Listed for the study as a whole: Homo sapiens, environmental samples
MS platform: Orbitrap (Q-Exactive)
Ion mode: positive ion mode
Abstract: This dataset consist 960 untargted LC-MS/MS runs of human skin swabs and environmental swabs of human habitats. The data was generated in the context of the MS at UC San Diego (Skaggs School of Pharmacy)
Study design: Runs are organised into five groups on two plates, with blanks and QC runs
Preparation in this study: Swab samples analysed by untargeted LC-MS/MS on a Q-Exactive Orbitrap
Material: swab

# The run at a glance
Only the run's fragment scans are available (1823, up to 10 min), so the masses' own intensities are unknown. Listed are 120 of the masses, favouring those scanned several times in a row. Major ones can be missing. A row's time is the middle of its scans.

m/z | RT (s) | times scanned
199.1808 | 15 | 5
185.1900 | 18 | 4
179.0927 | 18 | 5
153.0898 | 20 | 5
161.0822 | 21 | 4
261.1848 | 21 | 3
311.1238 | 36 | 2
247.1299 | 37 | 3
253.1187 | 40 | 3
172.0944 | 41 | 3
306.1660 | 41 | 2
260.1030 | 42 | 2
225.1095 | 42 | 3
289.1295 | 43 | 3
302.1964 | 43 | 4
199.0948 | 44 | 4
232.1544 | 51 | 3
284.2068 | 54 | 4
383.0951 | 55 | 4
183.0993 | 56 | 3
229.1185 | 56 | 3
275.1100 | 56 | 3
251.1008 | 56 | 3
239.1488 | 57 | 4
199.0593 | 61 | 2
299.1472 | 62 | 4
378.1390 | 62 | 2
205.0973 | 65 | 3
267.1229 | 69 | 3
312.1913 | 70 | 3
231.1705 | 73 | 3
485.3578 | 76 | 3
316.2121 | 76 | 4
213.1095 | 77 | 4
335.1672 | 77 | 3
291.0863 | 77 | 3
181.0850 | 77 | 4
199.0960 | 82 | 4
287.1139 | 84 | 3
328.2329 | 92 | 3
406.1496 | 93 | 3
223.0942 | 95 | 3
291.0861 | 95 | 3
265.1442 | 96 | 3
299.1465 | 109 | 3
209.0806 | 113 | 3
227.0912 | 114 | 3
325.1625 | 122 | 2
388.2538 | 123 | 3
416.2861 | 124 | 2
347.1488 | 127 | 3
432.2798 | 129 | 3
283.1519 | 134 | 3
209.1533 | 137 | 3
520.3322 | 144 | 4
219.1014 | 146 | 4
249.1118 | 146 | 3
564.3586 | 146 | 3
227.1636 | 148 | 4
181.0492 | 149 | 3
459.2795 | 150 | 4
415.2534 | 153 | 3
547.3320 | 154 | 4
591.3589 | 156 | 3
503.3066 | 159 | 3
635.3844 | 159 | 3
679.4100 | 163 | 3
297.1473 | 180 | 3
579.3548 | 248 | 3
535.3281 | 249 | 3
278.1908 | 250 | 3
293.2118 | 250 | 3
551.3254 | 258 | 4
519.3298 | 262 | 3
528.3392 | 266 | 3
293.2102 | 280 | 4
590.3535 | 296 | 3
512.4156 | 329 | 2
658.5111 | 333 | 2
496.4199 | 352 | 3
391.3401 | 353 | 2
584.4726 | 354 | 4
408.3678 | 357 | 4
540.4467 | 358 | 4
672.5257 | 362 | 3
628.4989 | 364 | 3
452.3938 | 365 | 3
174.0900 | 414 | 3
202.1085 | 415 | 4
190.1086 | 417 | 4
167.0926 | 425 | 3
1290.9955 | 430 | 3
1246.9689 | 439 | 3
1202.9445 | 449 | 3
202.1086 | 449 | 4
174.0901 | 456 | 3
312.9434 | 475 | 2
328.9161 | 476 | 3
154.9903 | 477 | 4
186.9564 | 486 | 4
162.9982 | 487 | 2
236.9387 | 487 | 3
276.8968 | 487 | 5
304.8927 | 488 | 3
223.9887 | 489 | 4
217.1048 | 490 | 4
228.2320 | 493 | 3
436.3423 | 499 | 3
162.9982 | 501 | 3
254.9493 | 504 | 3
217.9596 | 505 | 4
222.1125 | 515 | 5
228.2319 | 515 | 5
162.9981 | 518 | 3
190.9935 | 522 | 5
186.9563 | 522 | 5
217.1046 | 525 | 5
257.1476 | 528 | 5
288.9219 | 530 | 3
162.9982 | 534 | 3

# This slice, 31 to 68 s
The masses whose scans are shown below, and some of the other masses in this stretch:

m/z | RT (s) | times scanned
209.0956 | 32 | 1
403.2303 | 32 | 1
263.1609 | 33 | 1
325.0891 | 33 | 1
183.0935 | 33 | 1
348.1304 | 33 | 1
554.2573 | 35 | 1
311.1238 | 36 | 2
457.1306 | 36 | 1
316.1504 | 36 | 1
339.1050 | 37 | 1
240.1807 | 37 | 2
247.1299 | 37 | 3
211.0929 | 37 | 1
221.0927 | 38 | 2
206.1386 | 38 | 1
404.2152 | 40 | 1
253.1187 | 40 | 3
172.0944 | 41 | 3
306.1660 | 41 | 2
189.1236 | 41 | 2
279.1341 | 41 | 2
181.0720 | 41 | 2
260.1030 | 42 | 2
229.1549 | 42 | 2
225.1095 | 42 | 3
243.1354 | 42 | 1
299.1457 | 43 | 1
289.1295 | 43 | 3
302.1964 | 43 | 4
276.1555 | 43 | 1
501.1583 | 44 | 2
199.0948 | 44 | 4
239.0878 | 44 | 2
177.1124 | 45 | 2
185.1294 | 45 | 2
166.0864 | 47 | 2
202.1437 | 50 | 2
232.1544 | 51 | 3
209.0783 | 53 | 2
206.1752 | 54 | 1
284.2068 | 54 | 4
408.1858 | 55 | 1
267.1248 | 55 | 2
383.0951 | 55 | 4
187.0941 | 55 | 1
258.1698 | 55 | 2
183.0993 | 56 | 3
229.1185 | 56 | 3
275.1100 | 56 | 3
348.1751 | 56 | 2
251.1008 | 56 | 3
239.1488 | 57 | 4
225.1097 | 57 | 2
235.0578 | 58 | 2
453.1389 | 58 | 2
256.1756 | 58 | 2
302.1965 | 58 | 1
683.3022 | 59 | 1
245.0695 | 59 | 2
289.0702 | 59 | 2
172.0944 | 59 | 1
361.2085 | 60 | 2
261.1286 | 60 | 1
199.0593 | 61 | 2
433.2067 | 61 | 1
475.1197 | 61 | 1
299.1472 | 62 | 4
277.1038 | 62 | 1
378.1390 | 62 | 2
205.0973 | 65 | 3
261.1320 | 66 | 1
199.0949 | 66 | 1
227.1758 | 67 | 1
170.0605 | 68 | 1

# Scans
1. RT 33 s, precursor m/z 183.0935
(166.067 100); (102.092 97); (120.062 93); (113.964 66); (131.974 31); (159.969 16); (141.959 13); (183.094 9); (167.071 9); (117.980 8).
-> Tentatively eflornithine, NCCCC(N)(C(=O)O)C(F)F (C6H12F2N2O2, [M+H]+). Likely class: Carboxylic acids and derivatives.
Ranked candidates for C6H12F2N2O2 [M+H]+: eflornithine, NCCCC(N)(C(=O)O)C(F)F 0.58; none of these 0.42
Assigned peaks: 102.092 C5H12NO+ (CHF2NO lost); 120.062 C5H8F2N+ (CH5NO2 lost); 166.067 C6H10F2NO2+ (NH3 lost); 183.094 C6H13F2N2O2+ (precursor)

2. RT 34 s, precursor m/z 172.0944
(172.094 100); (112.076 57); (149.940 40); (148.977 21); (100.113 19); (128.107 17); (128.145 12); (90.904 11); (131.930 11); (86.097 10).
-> Fragments with one fitting formula: 100.113 C6H14N+, 86.097 C5H12N+.

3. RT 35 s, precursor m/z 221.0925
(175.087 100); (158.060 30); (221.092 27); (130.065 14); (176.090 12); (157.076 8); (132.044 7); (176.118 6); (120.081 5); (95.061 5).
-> Tentatively Oxindolylalanine, NC(CC1C(=O)Nc2ccccc21)C(=O)O (C11H12N2O3, [M+H]+).
Ranked candidates for C11H12N2O3 [M+H]+: Oxindolylalanine, NC(CC1C(=O)Nc2ccccc21)C(=O)O 0.61; O=C(O)C1CC2c3ccccc3NOC2N1 0.04; 2-(3-amino-2-oxo-3,4-dihydro-1H-quinolin-4-yl)acetic acid, NC1C(=O)Nc2ccccc2C1CC(=O)O 0.04; O=C(O)C1CC2(O)c3ccccc3NC2N1 0.03; none of these 0.28
Assigned peaks: 95.061 C5H7N2+ (C6H6O3 lost); 120.081 C8H10N+ (C3H3NO3 lost); 130.065 C9H8N+ (C2H5NO3 lost); 132.044 C8H6NO+ (C3H7NO2 lost); 157.076 C10H9N2+ (CH2O2 + H2O lost); 158.060 C10H8NO+ (CH5NO2 lost); 175.087 C10H11N2O+ (CH2O2 lost); 221.092 C11H13N2O3+ (precursor)

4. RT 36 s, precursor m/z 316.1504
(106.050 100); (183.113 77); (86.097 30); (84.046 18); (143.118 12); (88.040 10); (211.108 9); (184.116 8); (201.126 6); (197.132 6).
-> The ion is C13H22N3O6+.
Assigned peaks: 86.097 C5H12N+; 88.040 C3H6NO2+; 106.050 C3H8NO3+; 143.118 C7H15N2O+ (C6H7NO5 lost); 183.113 C9H15N2O2+ (C4H7NO4 lost); 211.108 C10H15N2O3+ (C3H7NO3 lost)

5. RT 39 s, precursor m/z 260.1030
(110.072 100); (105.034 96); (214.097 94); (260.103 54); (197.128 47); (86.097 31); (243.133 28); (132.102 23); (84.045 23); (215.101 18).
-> Likely 2-benzamido-3-(1H-imidazol-5-yl)propanoic acid, O=C(NC(Cc1cnc[nH]1)C(=O)O)c1ccccc1 (C13H13N3O3, [M+H]+). Likely class: Carboxylic acids and derivatives.
Ranked candidates for C13H13N3O3 [M+H]+: 2-benzamido-3-(1H-imidazol-5-yl)propanoic acid, O=C(NC(Cc1cnc[nH]1)C(=O)O)c1ccccc1 0.71; none of these 0.29
Assigned peaks: 84.045 C4H6NO+ (C9H8N2O2 lost); 105.034 C7H5O+ benzoyl; 110.072 C5H8N3+ histidine immonium; 214.097 C12H12N3O+ (CH2O2 lost); 260.103 C13H14N3O3+ (precursor)

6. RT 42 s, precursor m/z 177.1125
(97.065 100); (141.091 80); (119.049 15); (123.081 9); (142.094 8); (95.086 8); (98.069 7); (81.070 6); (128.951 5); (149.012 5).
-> Ion C8H17O4+, likely [M+H]+ of C8H16O4; structure open.
Ranked candidates for C8H16O4 [M+H]+: CC(O)C1(O)CCC(O)OC1C (in silico) 0.18; 2,3-Dihydropyrenophorolic acid, CC(O)CCC(O)CCC(=O)O 0.04; none of these 0.78
Assigned peaks: 81.070 C6H9+; 95.086 C7H11+; 97.065 C6H9O+; 123.081 C8H11O+ (3 H2O lost); 141.091 C8H13O2+ (2 H2O lost)

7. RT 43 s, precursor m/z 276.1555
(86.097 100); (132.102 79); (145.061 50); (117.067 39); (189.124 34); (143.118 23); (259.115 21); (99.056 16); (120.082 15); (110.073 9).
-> Ion C11H22N3O5+, likely [M+H]+ of C11H21N3O5; structure open. Likely class: Carboxylic acids and derivatives.
Assigned peaks: 86.097 C5H12N+ (C6H10N2O5 lost); 99.056 C4H7N2O+ (C7H15NO4 lost); 132.102 C6H14NO2+ (C5H8N2O3 lost); 143.118 C7H15N2O+ (C4H7NO4 lost); 145.061 C5H9N2O3+ (C6H13NO2 lost); 189.124 C8H17N2O3+ (C3H5NO2 lost)

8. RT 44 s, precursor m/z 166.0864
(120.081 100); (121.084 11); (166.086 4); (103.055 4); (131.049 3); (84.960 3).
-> The ion is C9H12NO2+. Likely class: Carboxylic acids and derivatives.
Assigned peaks: 120.081 C8H10N+ (CH2O2 lost); 166.086 C9H12NO2+ (precursor)

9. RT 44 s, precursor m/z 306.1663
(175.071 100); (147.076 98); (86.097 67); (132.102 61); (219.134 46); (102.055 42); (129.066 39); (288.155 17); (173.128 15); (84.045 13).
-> Ion C12H24N3O6+, likely [M+H]+ of C12H23N3O6; structure open. Likely class: Polypeptides.
Ranked candidates for C12H23N3O6 [M+H]+: Ser-Ser-Leu, CC(C)CC(NC(=O)C(CO)NC(=O)C(N)CO)C(=O)O 0.49; Ser-Ser-Ile, CCC(C)C(NC(=O)C(CO)NC(=O)C(N)CO)C(=O)O 0.10; none of these 0.41
Assigned peaks: 84.045 C4H6NO+; 86.097 C5H12N+; 102.055 C4H8NO2+; 129.066 C5H9N2O2+ (C7H15NO4 lost); 132.102 C6H14NO2+ (C6H10N2O4 lost); 147.076 C5H11N2O3+ (C7H13NO3 lost); 173.128 C8H17N2O2+ (C4H7NO4 lost); 175.071 C6H11N2O4+ (C6H13NO2 lost); 219.134 C9H19N2O4+ (C3H5NO2 lost); 288.155 C12H22N3O5+ (H2O lost)

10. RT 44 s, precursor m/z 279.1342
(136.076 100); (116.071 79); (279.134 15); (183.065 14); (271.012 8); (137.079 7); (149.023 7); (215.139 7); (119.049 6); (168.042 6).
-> Level 3: C14H18N2O4 | [M+H]+ | tyrosyl-proline or isomer | NC(Cc1ccc(O)cc1)C(=O)N1CCCC1C(=O)O. Class: Organic acids and derivatives > Carboxylic acids and derivatives.
Assigned peaks: 116.071 C5H10NO2+ (C9H9NO2 lost); 119.049 C8H7O+ (C6H12N2O3 lost); 136.076 C8H10NO+ (C6H9NO3 lost); 149.023 C8H5O3+ (C6H14N2O lost); 279.134 C14H19N2O4+ (precursor)

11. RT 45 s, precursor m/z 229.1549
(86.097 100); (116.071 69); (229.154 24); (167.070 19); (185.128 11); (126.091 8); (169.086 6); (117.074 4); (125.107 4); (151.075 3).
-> Ion C11H21N2O3+, likely [M+H]+ of C11H20N2O3; structure open. Likely class: Carboxylic acids and derivatives.
Ranked candidates for C11H20N2O3 [M+H]+: Leucylproline, CC(C)CC(N)C(=O)N1CCCC1C(=O)O 0.09; H-Ile-Pro-OH, CCC(C)C(N)C(=O)N1CCCC1C(=O)O 0.03; none of these 0.88
Assigned peaks: 86.097 C5H12N+ (C6H9NO3 lost); 116.071 C5H10NO2+ (C6H11NO lost); 126.091 C7H12NO+ (C4H9NO2 lost); 169.086 C9H13O3+ (C2H8N2 lost); 185.128 C9H17N2O2+ (C2H4O lost); 229.154 C11H21N2O3+ (precursor)

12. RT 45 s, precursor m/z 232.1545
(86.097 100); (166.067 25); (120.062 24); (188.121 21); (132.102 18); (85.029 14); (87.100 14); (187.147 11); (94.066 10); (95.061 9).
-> The ion is C11H22NO4+. Likely class: Carboxylic acids and derivatives.
Assigned peaks: 85.029 C4H5O2+ (C7H17NO2 lost); 86.097 C5H12N+ (C6H10O4 lost); 94.066 C6H8N+; 132.102 C6H14NO2+ (C5H8O2 lost)

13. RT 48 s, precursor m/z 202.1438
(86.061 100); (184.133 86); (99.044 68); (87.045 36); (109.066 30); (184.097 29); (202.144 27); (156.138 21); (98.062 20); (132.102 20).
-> Ion C10H20NO3+, likely [M+H]+ of C10H19NO3; structure open.
Assigned peaks: 86.061 C4H8NO+ (C6H12O2 lost); 87.045 C4H7O2+ (C6H13NO lost); 99.044 C5H7O2+ (C5H13NO lost); 132.102 C6H14NO2+ (C4H6O lost); 156.138 C9H18NO+ (CH2O2 lost); 184.133 C10H18NO2+ (H2O lost); 202.144 C10H20NO3+ (precursor)

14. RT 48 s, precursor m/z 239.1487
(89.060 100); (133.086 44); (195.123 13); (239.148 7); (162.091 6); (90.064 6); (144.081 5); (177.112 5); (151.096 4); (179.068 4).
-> The ion is C10H23O6+. Likely class: Organooxygen compounds. May be an in-source fragment.
Assigned peaks: 89.060 C4H9O2+ (C6H14O4 lost); 177.112 C8H17O4+ (C2H6O2 lost); 195.123 C8H19O5+ (C2H4O lost); 239.148 C10H23O6+ (precursor)

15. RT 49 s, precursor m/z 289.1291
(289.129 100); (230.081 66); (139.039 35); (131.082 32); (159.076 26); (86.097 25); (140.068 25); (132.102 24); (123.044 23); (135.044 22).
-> The ion is C14H17N4O3+.
Assigned peaks: 86.097 C5H12N+; 123.044 C7H7O2+ (C7H10N4O lost); 131.082 C5H11N2O2+ (C9H6N2O lost); 135.044 C8H7O2+ (C6H10N4O lost); 139.039 C7H7O3+ (C7H10N4 lost); 159.076 C6H11N2O3+ (C8H6N2 lost); 230.081 C13H12NO3+ (CH5N3 lost); 289.129 C14H17N4O3+ (precursor)

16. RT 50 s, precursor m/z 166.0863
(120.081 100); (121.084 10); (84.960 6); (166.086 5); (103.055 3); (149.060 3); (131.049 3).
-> The ion is C9H12NO2+.
Assigned peaks: 120.081 C8H10N+ (CH2O2 lost); 166.086 C9H12NO2+ (precursor)

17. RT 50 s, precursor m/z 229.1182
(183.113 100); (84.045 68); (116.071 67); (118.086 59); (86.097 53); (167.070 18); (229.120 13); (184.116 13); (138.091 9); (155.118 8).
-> Formula C10H16N2O4, ion [M+H]+. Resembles Pyroglutamylvaline (C(=O)(NC(C(=O)O)C(C)C)C1CCC(=O)N1) but not peak for peak; possibly an isomer. Belongs to Organic acids and derivatives > Carboxylic acids and derivatives.
Assigned peaks: 84.045 C4H6NO+ (C6H11NO3 lost); 86.097 C5H12N+ (C5H5NO4 lost); 116.071 C5H10NO2+ (C5H7NO2 lost); 118.086 C5H12NO2+ (C5H5NO2 lost); 138.091 C8H12NO+ (C2H5NO3 lost); 155.118 C8H15N2O+ (C2H2O3 lost); 183.113 C9H15N2O2+ (CH2O2 lost); 229.120 C10H17N2O4+ (precursor)

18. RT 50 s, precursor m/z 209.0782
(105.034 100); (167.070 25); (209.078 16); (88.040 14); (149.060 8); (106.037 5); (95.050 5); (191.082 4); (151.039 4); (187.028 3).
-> Ion C9H14NaO4+, likely [M+Na]+ of C9H14O4; structure open.
Assigned peaks: 95.050 C6H7O+ (C3H7NaO3 lost); 105.034 C7H5O+; 149.060 C9H9O2+; 167.070 C9H11O3+; 209.078 C9H14NaO4+ (precursor)

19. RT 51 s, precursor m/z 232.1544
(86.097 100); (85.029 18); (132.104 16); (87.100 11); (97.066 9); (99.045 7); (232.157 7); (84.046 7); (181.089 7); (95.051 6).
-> The ion is C11H22NO4+. Likely class: Carboxylic acids and derivatives.
Assigned peaks: 85.029 C4H5O2+ (C7H17NO2 lost); 86.097 C5H12N+ (C6H10O4 lost); 232.157 C11H22NO4+ (precursor)

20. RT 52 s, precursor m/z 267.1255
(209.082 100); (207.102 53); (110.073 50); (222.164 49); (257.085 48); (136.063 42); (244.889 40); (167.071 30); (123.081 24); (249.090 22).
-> Fragments with one fitting formula: 167.071 C9H11O3+, 123.081 C8H11O+.

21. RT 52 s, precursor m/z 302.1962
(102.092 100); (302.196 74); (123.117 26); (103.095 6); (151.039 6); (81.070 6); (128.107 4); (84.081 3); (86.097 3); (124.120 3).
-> Likely CC1(C)CC(OC(=O)CCC(=O)O)CC(C)(C)N1CCO (C15H27NO5, [M+H]+).
Ranked candidates for C15H27NO5 [M+H]+: CC1(C)CC(OC(=O)CCC(=O)O)CC(C)(C)N1CCO 0.71; none of these 0.29
Assigned peaks: 81.070 C6H9+; 102.092 C5H12NO+; 123.117 C9H15+ (C6H13NO5 lost); 128.107 C7H14NO+ (C8H14O4 lost); 151.039 C8H7O3+; 302.196 C15H28NO5+ (precursor)

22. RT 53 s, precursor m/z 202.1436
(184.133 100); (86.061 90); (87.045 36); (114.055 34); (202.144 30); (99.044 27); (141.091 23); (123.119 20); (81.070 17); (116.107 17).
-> Ion C10H20NO3+, likely [M+H]+ of C10H19NO3; structure open.
Assigned peaks: 81.070 C6H9+ (C4H11NO3 lost); 86.061 C4H8NO+ (C6H12O2 lost); 87.045 C4H7O2+ (C6H13NO lost); 99.044 C5H7O2+ (C5H13NO lost); 114.055 C5H8NO2+ (C5H12O lost); 116.107 C6H14NO+ (C4H6O2 lost); 141.091 C8H13O2+ (C2H7NO lost); 184.133 C10H18NO2+ (H2O lost); 202.144 C10H20NO3+ (precursor)

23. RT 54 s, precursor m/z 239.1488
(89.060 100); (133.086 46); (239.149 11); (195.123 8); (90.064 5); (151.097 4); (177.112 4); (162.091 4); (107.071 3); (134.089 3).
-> The ion is C10H23O6+. Likely class: Organooxygen compounds. May be an in-source fragment.
Assigned peaks: 89.060 C4H9O2+ (C6H14O4 lost); 151.097 C6H15O4+ (C4H8O2 lost); 177.112 C8H17O4+ (C2H6O2 lost); 195.123 C8H19O5+ (C2H4O lost); 239.149 C10H23O6+ (precursor)

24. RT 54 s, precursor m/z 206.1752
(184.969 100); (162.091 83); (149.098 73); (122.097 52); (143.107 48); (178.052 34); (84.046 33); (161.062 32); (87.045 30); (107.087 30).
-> Tentative composition C10H24NO3+. Much of the strong signal is not assigned to this ion.

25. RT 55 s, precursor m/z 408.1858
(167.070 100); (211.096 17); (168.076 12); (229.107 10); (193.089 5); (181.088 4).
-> Tentatively COc1cc(CC(O)CO)cc(OC)c1OC1OC(CO)C(O)C(O)C1O or a related isomer (C17H26O10, [M+NH4]+).
Assigned peaks: 167.070 C9H11O3+; 211.096 C11H15O4+ (C6H15NO6 lost); 229.107 C11H17O5+ (C6H13NO5 lost)

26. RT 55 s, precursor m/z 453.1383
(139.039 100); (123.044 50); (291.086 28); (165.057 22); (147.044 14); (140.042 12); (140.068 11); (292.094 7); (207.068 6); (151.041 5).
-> Ion C21H25O11+, likely [M+H]+ of C21H24O11; structure open. Likely class: Flavonoids.
Ranked candidates for C21H24O11 [M+H]+: Catechin 7-O-glucopyranoside, OCC1OC(Oc2cc(O)c3c(c2)OC(c2ccc(O)c(O)c2)C(O)C3)C(O)C(O)C1O 0.50; Catechin-5-O-glucoside, OCC1OC(Oc2cc(O)cc3c2CC(O)C(c2ccc(O)c(O)c2)O3)C(O)C(O)C1O 0.17; Catechin 4'-O-glucopyranoside, OCC1OC(Oc2ccc(C3Oc4cc(O)cc(O)c4CC3O)cc2O)C(O)C(O)C1O 0.07; Catechin 3'-glucoside, OCC1OC(Oc2cc(C3Oc4cc(O)cc(O)c4CC3O)ccc2O)C(O)C(O)C1O 0.05; none of these 0.21
Assigned peaks: 123.044 C7H7O2+; 139.039 C7H7O3+; 147.044 C9H7O2+; 291.086 C15H15O6+ (C6H10O5 lost)

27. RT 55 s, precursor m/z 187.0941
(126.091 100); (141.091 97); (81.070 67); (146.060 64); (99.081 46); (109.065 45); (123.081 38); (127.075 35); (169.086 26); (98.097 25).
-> Unassigned.

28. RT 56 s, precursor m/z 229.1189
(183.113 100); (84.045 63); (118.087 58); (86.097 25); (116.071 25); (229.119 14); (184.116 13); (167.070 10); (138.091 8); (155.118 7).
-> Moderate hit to Pyroglutamylvaline, CC(C)C(NC(=O)C1CCC(=O)N1)C(=O)O; C10H16N2O4 as [M+H]+. The formula is firmer than the structure. Belongs to Carboxylic acids and derivatives.
Assigned peaks: 84.045 C4H6NO+ (C6H11NO3 lost); 86.097 C5H12N+ (C5H5NO4 lost); 116.071 C5H10NO2+ (C5H7NO2 lost); 118.087 C5H12NO2+ (C5H5NO2 lost); 138.091 C8H12NO+ (C2H5NO3 lost); 155.118 C8H15N2O+ (C2H2O3 lost); 183.113 C9H15N2O2+ (CH2O2 lost); 229.119 C10H17N2O4+ (precursor)

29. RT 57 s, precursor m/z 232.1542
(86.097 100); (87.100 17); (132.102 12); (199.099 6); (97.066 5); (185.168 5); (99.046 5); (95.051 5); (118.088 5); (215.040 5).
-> The ion is C11H22NO4+. Likely class: Carboxylic acids and derivatives.
Assigned peaks: 86.097 C5H12N+ (C6H10O4 lost); 132.102 C6H14NO2+ (C5H8O2 lost)

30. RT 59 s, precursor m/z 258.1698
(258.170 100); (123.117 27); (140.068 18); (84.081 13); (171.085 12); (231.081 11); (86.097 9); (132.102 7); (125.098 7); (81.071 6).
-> Tentative composition C13H24NO4+.

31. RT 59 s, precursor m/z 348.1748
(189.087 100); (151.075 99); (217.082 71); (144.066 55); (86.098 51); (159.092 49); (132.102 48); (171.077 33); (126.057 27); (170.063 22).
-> Tentative composition C14H26N3O7+. This scan alone may not settle the call.
Assigned peaks: 132.102 C6H14NO2+; 144.066 C6H10NO3+; 151.075 C9H11O2+ (C5H15N3O5 lost); 159.092 C10H11N2+; 171.077 C7H11N2O3+ (C7H15NO4 lost); 189.087 C7H13N2O4+ (C7H13NO3 lost); 217.082 C8H13N2O5+ (C6H13NO2 lost)

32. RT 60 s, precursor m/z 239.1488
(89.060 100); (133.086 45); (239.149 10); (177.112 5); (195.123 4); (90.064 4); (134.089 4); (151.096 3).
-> The ion is C10H23O6+. Likely class: Organooxygen compounds. May be an in-source fragment.
Assigned peaks: 89.060 C4H9O2+ (C6H14O4 lost); 177.112 C8H17O4+ (C2H6O2 lost); 195.123 C8H19O5+ (C2H4O lost); 239.149 C10H23O6+ (precursor)

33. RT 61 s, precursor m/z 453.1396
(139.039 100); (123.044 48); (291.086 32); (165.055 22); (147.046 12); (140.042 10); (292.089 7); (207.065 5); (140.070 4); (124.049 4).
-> Tentatively Catechin 7-O-glucopyranoside, OCC1OC(Oc2cc(O)c3c(c2)OC(c2ccc(O)c(O)c2)C(O)C3)C(O)C(O)C1O or a related isomer (C21H24O11, [M+H]+). Likely class: Flavonoids.
Assigned peaks: 123.044 C7H7O2+; 139.039 C7H7O3+; 165.055 C9H9O3+; 207.065 C11H11O4+; 291.086 C15H15O6+ (C6H10O5 lost)

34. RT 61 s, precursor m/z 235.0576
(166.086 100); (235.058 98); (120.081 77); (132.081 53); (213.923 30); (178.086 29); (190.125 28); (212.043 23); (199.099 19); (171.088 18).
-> Fragments with one fitting formula: 171.088 C6H11N4O2+.

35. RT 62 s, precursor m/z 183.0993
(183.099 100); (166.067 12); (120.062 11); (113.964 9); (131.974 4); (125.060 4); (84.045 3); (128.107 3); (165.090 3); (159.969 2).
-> The ion is C6H11N6O+.

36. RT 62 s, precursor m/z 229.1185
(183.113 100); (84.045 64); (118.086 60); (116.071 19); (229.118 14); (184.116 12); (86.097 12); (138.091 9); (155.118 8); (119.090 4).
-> Putatively Pyroglutamylvaline (C10H16N2O4, [M+H]+): CC(C)C(NC(=O)C1CCC(=O)N1)C(=O)O. Compound class: Organic acids and derivatives > Carboxylic acids and derivatives.
Assigned peaks: 84.045 C4H6NO+ (*C1CCC(=O)N1); 86.097 C5H12N+ (C5H5NO4 lost); 116.071 C5H10NO2+ (C5H7NO2 lost); 118.086 C5H12NO2+ (C5H5NO2 lost); 138.091 C8H12NO+ (C2H5NO3 lost); 155.118 C8H15N2O+ (C2H2O3 lost); 183.113 C9H15N2O2+ (CH2O2 lost); 229.118 C10H17N2O4+ (precursor)

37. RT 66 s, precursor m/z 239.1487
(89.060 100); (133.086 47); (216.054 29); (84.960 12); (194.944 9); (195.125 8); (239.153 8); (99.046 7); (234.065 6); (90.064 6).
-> The ion is C10H23O6+. Likely class: Organooxygen compounds. May be an in-source fragment.
Assigned peaks: 89.060 C4H9O2+ (C6H14O4 lost)

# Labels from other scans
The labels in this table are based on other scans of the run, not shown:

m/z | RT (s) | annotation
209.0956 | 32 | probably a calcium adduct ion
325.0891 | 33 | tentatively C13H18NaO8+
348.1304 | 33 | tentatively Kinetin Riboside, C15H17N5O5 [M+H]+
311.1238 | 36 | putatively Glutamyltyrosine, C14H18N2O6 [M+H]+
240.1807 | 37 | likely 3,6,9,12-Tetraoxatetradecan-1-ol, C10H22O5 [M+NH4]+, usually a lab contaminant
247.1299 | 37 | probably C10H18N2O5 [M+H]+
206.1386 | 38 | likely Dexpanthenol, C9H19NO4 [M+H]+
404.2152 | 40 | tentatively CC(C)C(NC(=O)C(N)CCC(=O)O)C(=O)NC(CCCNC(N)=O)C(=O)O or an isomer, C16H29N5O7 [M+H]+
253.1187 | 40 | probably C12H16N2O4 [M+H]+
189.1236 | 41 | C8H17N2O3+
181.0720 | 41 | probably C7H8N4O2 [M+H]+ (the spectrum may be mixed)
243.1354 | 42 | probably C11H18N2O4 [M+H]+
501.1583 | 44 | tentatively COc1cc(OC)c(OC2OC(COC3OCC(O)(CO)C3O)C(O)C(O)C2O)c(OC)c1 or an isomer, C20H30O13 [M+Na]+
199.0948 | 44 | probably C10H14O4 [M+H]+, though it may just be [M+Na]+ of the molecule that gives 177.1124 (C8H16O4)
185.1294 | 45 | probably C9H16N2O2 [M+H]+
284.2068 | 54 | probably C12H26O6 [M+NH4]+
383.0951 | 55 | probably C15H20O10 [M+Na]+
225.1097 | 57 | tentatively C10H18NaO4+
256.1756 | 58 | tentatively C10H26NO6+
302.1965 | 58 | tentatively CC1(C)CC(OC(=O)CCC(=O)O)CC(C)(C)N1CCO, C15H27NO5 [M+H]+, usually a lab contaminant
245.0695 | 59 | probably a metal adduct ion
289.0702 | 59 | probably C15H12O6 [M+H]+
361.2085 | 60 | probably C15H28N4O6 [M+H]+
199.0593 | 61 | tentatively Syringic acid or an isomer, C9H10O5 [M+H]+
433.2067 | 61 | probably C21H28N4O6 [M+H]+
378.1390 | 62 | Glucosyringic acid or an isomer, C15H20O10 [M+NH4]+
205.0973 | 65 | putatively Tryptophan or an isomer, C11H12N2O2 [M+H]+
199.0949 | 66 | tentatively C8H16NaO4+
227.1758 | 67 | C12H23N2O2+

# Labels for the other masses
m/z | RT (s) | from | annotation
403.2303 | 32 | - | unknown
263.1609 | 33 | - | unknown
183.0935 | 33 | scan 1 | tentatively eflornithine, C6H12F2N2O2 [M+H]+
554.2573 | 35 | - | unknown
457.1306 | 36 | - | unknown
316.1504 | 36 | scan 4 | C13H22N3O6+
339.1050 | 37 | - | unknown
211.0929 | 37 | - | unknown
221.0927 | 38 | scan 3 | tentatively Oxindolylalanine, C11H12N2O3 [M+H]+
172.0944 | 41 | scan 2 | unknown
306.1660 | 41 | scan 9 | probably C12H23N3O6 [M+H]+
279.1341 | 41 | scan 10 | tentatively tyrosyl-proline or an isomer, C14H18N2O4 [M+H]+
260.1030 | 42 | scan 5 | likely 2-benzamido-3-(1H-imidazol-5-yl)propanoic acid, C13H13N3O3 [M+H]+
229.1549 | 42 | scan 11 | probably C11H20N2O3 [M+H]+
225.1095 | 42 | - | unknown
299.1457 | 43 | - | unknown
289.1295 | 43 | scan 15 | C14H17N4O3+
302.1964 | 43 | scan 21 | likely CC1(C)CC(OC(=O)CCC(=O)O)CC(C)(C)N1CCO, C15H27NO5 [M+H]+, usually a lab contaminant
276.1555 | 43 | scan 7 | probably C11H21N3O5 [M+H]+
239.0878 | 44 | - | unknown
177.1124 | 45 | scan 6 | probably C8H16O4 [M+H]+
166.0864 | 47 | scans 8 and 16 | C9H12NO2+
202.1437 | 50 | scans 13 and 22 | probably C10H19NO3 [M+H]+
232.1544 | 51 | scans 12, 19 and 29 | C11H22NO4+
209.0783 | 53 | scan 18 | probably C9H14O4 [M+Na]+
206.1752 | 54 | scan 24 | tentatively C10H24NO3+ (the spectrum may be mixed)
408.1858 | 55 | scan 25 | tentatively COc1cc(CC(O)CO)cc(OC)c1OC1OC(CO)C(O)C(O)C1O or an isomer, C17H26O10 [M+NH4]+
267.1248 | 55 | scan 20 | unknown
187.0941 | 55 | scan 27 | unknown
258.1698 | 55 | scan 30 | tentatively C13H24NO4+
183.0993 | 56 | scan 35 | probably C6H11N6O+
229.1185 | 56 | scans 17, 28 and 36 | putatively Pyroglutamylvaline, C10H16N2O4 [M+H]+
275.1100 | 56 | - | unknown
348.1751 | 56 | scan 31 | tentatively C14H26N3O7+
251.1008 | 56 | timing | probably [M+Na]+ of the molecule that gives 229.1185 (putatively Pyroglutamylvaline)
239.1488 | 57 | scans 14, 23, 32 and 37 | C10H23O6+
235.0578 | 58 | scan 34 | unknown
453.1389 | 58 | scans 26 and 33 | tentatively Catechin 7-O-glucopyranoside or an isomer, C21H24O11 [M+H]+
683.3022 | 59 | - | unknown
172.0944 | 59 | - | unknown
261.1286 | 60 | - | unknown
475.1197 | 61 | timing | probably [M+Na]+ of the molecule that gives 453.1389 (tentatively Catechin 7-O-glucopyranoside or an isomer)
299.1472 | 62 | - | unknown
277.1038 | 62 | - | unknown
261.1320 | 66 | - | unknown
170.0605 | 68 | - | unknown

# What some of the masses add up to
- At 56 s, 2 masses probably come from one molecule, putatively Pyroglutamylvaline (C10H16N2O4): 229.1185 [M+H]+ and 251.1008 [M+Na]+.
- At 58 s, 2 masses probably come from one molecule, tentatively Catechin 7-O-glucopyranoside or an isomer (C21H24O11): 453.1389 [M+H]+ and 475.1197 [M+Na]+.